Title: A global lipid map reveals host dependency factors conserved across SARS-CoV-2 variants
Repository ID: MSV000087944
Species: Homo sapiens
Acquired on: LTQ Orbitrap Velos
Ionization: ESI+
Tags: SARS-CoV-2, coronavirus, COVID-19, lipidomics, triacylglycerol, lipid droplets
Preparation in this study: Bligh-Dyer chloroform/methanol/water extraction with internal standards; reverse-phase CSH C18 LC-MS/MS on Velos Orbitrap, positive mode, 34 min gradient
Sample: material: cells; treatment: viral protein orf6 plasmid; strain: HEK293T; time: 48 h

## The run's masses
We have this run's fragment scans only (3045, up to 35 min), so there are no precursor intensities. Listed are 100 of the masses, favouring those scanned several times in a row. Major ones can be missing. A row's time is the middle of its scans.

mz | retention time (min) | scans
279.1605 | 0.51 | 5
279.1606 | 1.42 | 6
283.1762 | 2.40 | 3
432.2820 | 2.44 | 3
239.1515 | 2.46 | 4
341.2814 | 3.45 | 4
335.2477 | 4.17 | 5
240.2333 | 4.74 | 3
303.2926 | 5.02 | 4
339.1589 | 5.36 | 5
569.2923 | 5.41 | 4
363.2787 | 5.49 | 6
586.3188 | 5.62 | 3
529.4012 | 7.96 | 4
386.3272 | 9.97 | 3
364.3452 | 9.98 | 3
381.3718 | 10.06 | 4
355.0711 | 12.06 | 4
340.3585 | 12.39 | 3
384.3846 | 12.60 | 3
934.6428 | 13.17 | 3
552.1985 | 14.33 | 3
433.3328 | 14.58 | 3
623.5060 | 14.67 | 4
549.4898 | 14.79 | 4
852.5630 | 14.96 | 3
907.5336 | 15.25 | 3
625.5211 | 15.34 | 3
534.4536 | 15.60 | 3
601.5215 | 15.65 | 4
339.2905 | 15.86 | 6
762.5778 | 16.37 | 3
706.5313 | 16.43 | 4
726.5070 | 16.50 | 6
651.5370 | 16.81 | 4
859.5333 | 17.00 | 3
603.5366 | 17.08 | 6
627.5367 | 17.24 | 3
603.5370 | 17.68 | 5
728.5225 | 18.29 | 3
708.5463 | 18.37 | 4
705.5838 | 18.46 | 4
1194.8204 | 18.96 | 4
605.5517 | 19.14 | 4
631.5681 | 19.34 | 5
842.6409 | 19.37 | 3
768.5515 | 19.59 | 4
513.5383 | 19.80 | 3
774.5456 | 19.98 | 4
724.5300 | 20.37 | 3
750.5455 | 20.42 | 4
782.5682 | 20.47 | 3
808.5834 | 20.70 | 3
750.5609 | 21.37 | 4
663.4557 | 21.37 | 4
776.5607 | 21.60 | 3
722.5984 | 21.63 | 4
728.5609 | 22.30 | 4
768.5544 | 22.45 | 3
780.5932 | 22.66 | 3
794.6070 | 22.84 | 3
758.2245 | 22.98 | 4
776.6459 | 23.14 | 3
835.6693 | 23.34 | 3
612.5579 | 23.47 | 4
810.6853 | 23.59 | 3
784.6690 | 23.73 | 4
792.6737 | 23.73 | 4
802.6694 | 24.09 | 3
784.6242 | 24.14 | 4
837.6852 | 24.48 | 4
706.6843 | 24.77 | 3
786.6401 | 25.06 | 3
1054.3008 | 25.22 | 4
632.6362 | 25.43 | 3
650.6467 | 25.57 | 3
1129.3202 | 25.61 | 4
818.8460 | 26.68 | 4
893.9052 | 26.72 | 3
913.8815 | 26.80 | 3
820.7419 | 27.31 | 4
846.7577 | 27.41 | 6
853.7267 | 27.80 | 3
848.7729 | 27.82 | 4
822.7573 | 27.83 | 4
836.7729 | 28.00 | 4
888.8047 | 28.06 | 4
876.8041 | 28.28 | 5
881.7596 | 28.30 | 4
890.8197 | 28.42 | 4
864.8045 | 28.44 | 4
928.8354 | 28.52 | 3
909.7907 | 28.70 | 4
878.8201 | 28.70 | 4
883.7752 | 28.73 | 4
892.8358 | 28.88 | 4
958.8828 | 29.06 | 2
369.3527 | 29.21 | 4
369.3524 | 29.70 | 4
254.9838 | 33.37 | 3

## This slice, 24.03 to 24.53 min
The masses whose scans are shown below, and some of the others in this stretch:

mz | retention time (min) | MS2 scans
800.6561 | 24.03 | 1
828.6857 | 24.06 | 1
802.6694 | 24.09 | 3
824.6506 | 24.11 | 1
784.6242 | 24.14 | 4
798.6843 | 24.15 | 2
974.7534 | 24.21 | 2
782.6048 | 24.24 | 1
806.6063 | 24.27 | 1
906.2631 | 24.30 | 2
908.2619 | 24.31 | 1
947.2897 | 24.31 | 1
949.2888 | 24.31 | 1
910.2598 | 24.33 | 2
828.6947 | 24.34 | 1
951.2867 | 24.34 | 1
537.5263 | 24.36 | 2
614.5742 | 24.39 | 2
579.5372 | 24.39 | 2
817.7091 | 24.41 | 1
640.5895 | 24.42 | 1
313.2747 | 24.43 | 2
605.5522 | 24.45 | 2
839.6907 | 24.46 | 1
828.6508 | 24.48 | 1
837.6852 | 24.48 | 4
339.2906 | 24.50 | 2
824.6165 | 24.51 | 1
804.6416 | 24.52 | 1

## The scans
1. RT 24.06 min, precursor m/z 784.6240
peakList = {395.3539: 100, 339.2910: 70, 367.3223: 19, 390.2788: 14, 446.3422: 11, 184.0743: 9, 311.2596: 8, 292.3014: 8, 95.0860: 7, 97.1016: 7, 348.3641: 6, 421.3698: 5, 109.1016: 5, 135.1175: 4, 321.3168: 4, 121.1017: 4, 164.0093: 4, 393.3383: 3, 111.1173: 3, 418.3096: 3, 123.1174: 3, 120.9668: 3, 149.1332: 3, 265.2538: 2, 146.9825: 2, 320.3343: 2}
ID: [M+H]+ of PE O-40:3, C45H86NO7P. (p = 0.99).
Peak formulas, by exact mass:
- 446.3422 C24H49NO4P+
- 421.3698 C27H49O3+
- 395.3539 C25H47O3+
- 390.2788 C20H41NO4P+
- 367.3223 C23H43O3+
- 348.3641 C24H46N+
- 339.2910 C21H39O3+
- 321.3168 C22H41O+
- 311.2596 C19H35O3+
- 292.3014 C20H38N+
- 184.0743 C5H15NO4P+
- 135.1175 C10H15+
- 109.1016 C8H13+
- 97.1016 C7H13+
- 95.0860 C7H11+

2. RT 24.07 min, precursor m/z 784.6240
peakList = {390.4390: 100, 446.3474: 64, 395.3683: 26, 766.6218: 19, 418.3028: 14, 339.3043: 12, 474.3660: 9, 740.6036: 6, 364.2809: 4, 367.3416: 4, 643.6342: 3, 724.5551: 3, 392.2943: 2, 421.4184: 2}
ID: Ion formula probably C45H87NO7P+. A better scan would help confirm this.

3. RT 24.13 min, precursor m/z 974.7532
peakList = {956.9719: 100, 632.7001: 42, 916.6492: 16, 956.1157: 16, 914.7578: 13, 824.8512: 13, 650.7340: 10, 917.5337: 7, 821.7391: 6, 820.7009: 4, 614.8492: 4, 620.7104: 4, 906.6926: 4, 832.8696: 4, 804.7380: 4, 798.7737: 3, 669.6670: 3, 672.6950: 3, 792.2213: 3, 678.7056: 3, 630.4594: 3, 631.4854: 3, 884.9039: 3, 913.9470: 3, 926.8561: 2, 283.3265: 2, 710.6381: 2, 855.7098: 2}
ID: Ion formula probably C54H104NO13+. A better scan would help confirm this. Some main peaks are unassigned, so the spectrum may be mixed.

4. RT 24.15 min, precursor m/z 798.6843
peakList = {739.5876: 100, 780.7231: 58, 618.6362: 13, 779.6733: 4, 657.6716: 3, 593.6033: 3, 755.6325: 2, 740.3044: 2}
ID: Ion formula probably C47H92NO8+. A better scan would help confirm this. Some main peaks are unassigned, so the spectrum may be mixed.

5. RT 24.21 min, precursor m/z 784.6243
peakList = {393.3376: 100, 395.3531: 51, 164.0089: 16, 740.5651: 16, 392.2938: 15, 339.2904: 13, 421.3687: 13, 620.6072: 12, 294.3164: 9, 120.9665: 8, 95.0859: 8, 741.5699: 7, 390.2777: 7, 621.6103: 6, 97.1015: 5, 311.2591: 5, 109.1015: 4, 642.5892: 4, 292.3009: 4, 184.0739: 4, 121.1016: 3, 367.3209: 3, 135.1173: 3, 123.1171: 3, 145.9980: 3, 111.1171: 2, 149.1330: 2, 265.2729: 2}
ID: Likely formula C45H86NO7P ([M+H]+, ion C45H87NO7P+). (p = 0.99). Class: Glycerophospholipids.
Peak formulas, by exact mass:
- 421.3687 C27H49O3+
- 395.3531 C25H47O3+
- 393.3376 C25H45O3+
- 392.2938 C20H43NO4P+
- 390.2777 C20H41NO4P+
- 339.2904 C21H39O3+
- 311.2591 C19H35O3+
- 294.3164 C20H40N+
- 109.1015 C8H13+
- 97.1015 C7H13+
- 95.0859 C7H11+

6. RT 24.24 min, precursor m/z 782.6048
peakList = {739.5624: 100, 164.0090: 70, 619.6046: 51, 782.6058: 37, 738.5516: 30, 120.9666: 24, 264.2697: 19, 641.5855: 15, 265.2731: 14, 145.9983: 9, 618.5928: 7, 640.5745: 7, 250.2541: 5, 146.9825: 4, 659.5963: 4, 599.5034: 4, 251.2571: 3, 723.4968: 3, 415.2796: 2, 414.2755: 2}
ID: Tentatively the lipid PE O-38:1 (C43H86NO7P, [M+Na]+). (p = 0.89).
Peak formulas, by exact mass:
- 782.6058 C43H86NNaO7P+ precursor
- 739.5624 C41H81NaO7P+ (loss of C2H5N)
- 659.5963 C41H80NaO4+
- 641.5855 C41H78NaO3+
- 619.6046 C41H79O3+
- 264.2697 C18H34N+
- 250.2541 C17H32N+
- 164.0090 C2H8NNaO4P+
- 146.9825 C2H5NaO4P+
- 145.9983 C2H6NNaO3P+

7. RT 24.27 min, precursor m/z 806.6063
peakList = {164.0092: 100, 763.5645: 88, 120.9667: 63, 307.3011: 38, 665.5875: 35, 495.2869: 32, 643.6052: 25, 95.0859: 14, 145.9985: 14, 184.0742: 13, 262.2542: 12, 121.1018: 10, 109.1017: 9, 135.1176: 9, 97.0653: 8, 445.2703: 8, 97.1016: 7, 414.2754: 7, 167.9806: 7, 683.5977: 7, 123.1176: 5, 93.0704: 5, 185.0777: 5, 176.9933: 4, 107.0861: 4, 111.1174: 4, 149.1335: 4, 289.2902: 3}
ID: Ion formula probably C45H86NNaO7P+. (p = 0.65). Class: Glycerophospholipids.
Peak formulas, by exact mass:
- 763.5645 C43H81NaO7P+ (loss of C2H5N)
- 683.5977 C43H80NaO4+
- 643.6052 C43H79O3+
- 495.2869 C25H45NaO6P+
- 445.2703 C21H43NaO6P+
- 414.2754 C20H42NNaO4P+
- 307.3011 C21H39O+
- 262.2542 C18H32N+
- 176.9933 C3H7NaO5P+
- 164.0092 C2H8NNaO4P+
- 145.9985 C2H6NNaO3P+
- 135.1176 C10H15+
- 123.1176 C9H15+
- 121.1018 C9H13+
- 111.1174 C8H15+
- 109.1017 C8H13+
- 107.0861 C8H11+
- 97.1016 C7H13+
- 97.0653 C6H9O+
- 95.0859 C7H11+
- 93.0704 C7H9+

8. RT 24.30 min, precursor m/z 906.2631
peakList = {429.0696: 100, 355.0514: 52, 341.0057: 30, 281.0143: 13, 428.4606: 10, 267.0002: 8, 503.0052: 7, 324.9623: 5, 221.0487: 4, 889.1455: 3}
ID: Reads as siloxane background ion. A better scan would help confirm this. (p = 0.93)

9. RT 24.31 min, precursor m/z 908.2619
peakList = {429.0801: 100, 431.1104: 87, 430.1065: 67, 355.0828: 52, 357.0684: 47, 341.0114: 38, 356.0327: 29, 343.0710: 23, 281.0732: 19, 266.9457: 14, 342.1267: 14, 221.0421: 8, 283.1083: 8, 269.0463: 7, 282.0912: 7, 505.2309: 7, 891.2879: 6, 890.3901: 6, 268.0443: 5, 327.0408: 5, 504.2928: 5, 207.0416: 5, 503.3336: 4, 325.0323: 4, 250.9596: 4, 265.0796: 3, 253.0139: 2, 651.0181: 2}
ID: Reads as siloxane background ion. A better scan would help confirm this. (p = 0.93)

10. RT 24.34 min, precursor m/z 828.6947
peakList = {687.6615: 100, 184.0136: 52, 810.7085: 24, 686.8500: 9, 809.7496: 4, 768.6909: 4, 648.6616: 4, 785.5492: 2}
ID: Ion formula probably C48H94NO9+. A better scan would help confirm this.

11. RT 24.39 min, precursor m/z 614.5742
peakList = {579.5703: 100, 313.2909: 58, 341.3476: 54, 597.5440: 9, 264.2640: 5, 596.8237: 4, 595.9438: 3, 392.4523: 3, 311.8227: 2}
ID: Ion formula probably C37H76NO5+. A better scan would help confirm this.

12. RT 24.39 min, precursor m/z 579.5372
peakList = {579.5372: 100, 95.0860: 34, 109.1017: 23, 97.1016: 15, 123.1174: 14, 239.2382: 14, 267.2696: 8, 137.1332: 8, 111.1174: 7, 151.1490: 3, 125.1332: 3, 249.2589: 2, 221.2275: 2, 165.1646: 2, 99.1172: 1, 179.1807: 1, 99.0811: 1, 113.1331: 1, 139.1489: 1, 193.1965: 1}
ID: Ion formula probably C37H71O4+.
Peak formulas, by exact mass:
- 579.5372 C37H71O4+ precursor
- 267.2696 C18H35O+
- 249.2589 C18H33+
- 239.2382 C16H31O+
- 221.2275 C16H29+
- 165.1646 C12H21+
- 151.1490 C11H19+
- 137.1332 C10H17+
- 125.1332 C9H17+
- 123.1174 C9H15+
- 111.1174 C8H15+
- 109.1017 C8H13+
- 97.1016 C7H13+
- 95.0860 C7H11+

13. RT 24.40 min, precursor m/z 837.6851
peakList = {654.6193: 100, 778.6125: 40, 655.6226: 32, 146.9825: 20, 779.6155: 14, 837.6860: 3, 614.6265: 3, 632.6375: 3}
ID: Likely formula C47H95N2O6P ([M+Na]+, ion C47H95N2NaO6P+). (p = 0.99). Class: Sphingolipids.
Peak formulas, by exact mass:
- 837.6860 C47H95N2NaO6P+ precursor
- 778.6125 C44H86NNaO6P+ (loss of C3H9N)
- 146.9825 C2H5NaO4P+

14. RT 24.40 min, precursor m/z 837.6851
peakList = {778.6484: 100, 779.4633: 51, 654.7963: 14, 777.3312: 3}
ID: Likely formula C47H95N2O6P ([M+Na]+, ion C47H95N2NaO6P+). (p = 0.92) Class: Sphingolipids. A better scan would help confirm this.

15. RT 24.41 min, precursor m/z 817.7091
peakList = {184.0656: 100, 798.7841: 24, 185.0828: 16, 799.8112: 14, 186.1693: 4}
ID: Tentatively the lipid SM 42:1;O2 (C47H95N2O6P, [M+H]+). What was isolated is the M+2 isotope of that ion. (p = 0.64)

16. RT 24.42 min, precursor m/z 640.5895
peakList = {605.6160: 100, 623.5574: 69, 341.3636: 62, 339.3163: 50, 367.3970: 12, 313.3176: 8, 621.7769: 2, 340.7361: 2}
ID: Ion formula probably C39H78NO5+.

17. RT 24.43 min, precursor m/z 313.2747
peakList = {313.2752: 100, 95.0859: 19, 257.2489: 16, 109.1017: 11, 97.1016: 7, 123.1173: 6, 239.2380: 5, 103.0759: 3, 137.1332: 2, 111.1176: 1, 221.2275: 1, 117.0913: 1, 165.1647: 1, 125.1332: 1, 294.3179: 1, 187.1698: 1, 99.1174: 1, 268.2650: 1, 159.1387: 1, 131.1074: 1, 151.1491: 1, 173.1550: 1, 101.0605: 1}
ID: Composition C19H37O3+; not identified further. (p = 1.00). Class: Glycerolipids. Possibly formed in the source.
Peak formulas, by exact mass:
- 313.2752 C19H37O3+ precursor
- 257.2489 C16H33O2+ (loss of C3H4O)
- 239.2380 C16H31O+ (loss of C3H6O2)
- 221.2275 C16H29+ (loss of C3H8O3)
- 187.1698 C11H23O2+
- 165.1647 C12H21+
- 137.1332 C10H17+
- 125.1332 C9H17+
- 123.1173 C9H15+
- 117.0913 C6H13O2+
- 111.1176 C8H15+
- 109.1017 C8H13+
- 103.0759 C5H11O2+
- 99.1174 C7H15+
- 97.1016 C7H13+
- 95.0859 C7H11+

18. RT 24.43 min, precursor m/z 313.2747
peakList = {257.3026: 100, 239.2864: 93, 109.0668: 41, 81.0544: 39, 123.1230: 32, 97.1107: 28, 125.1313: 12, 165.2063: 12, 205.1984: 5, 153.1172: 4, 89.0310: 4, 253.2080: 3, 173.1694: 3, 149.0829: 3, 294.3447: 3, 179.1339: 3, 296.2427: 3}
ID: Ion formula probably C19H37O3+. A better scan would help confirm this. Some main peaks are unassigned, so the spectrum may be mixed.

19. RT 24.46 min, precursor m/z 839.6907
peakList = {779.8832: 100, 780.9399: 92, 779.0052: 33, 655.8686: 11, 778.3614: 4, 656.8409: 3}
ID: Composition C47H95N2NaO6P+; not identified further. What was isolated is the M+2 isotope of that ion.

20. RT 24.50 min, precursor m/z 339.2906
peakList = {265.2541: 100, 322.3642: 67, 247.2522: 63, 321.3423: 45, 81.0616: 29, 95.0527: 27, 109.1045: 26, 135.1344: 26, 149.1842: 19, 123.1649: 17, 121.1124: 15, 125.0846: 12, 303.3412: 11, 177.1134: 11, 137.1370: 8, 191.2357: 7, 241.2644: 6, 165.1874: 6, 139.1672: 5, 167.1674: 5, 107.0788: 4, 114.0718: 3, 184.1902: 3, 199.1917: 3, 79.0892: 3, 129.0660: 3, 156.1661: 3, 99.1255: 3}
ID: Likely formula C21H38O3 ([M+H]+, ion C21H39O3+). Some main peaks are unassigned, so the spectrum may be mixed.

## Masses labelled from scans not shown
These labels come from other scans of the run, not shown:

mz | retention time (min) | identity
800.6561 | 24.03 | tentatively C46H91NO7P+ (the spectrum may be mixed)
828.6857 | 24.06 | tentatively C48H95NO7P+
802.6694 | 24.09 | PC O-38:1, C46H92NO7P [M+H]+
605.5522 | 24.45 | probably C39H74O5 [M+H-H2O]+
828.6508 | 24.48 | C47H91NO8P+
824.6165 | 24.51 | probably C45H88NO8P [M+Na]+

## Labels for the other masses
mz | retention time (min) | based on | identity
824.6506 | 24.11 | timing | probably [M+Na]+ of the molecule that gives 802.6694 (PC O-38:1)
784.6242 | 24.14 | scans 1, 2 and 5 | PE O-40:3, C45H86NO7P [M+H]+
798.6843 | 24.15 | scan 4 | tentatively C47H92NO8+ (the spectrum may be mixed)
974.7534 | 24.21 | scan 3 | tentatively C54H104NO13+ (the spectrum may be mixed)
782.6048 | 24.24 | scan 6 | tentatively PE O-38:1, C43H86NO7P [M+Na]+
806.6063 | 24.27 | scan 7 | tentatively C45H86NNaO7P+
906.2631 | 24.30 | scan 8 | probably a siloxane background ion
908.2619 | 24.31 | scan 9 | probably a siloxane background ion
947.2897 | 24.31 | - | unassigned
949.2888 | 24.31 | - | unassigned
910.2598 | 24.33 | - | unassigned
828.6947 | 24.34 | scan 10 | tentatively C48H94NO9+
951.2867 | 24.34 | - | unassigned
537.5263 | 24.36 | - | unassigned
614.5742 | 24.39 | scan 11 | tentatively C37H76NO5+
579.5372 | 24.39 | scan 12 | tentatively C37H71O4+
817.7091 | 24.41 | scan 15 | perhaps an isotope peak of C47H96N2O6P+
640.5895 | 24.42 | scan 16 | tentatively C39H78NO5+
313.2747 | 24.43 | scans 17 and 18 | C19H37O3+
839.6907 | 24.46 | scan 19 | perhaps an isotope peak of C47H95N2NaO6P+
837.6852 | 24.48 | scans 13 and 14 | probably C47H95N2O6P [M+Na]+
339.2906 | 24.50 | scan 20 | probably C21H38O3 [M+H]+ (the spectrum may be mixed)
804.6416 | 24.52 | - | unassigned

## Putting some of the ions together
- At 24.09 min, 2 masses probably come from one molecule, PC O-38:1 (C46H92NO7P): 802.6694 [M+H]+ and 824.6506 [M+Na]+.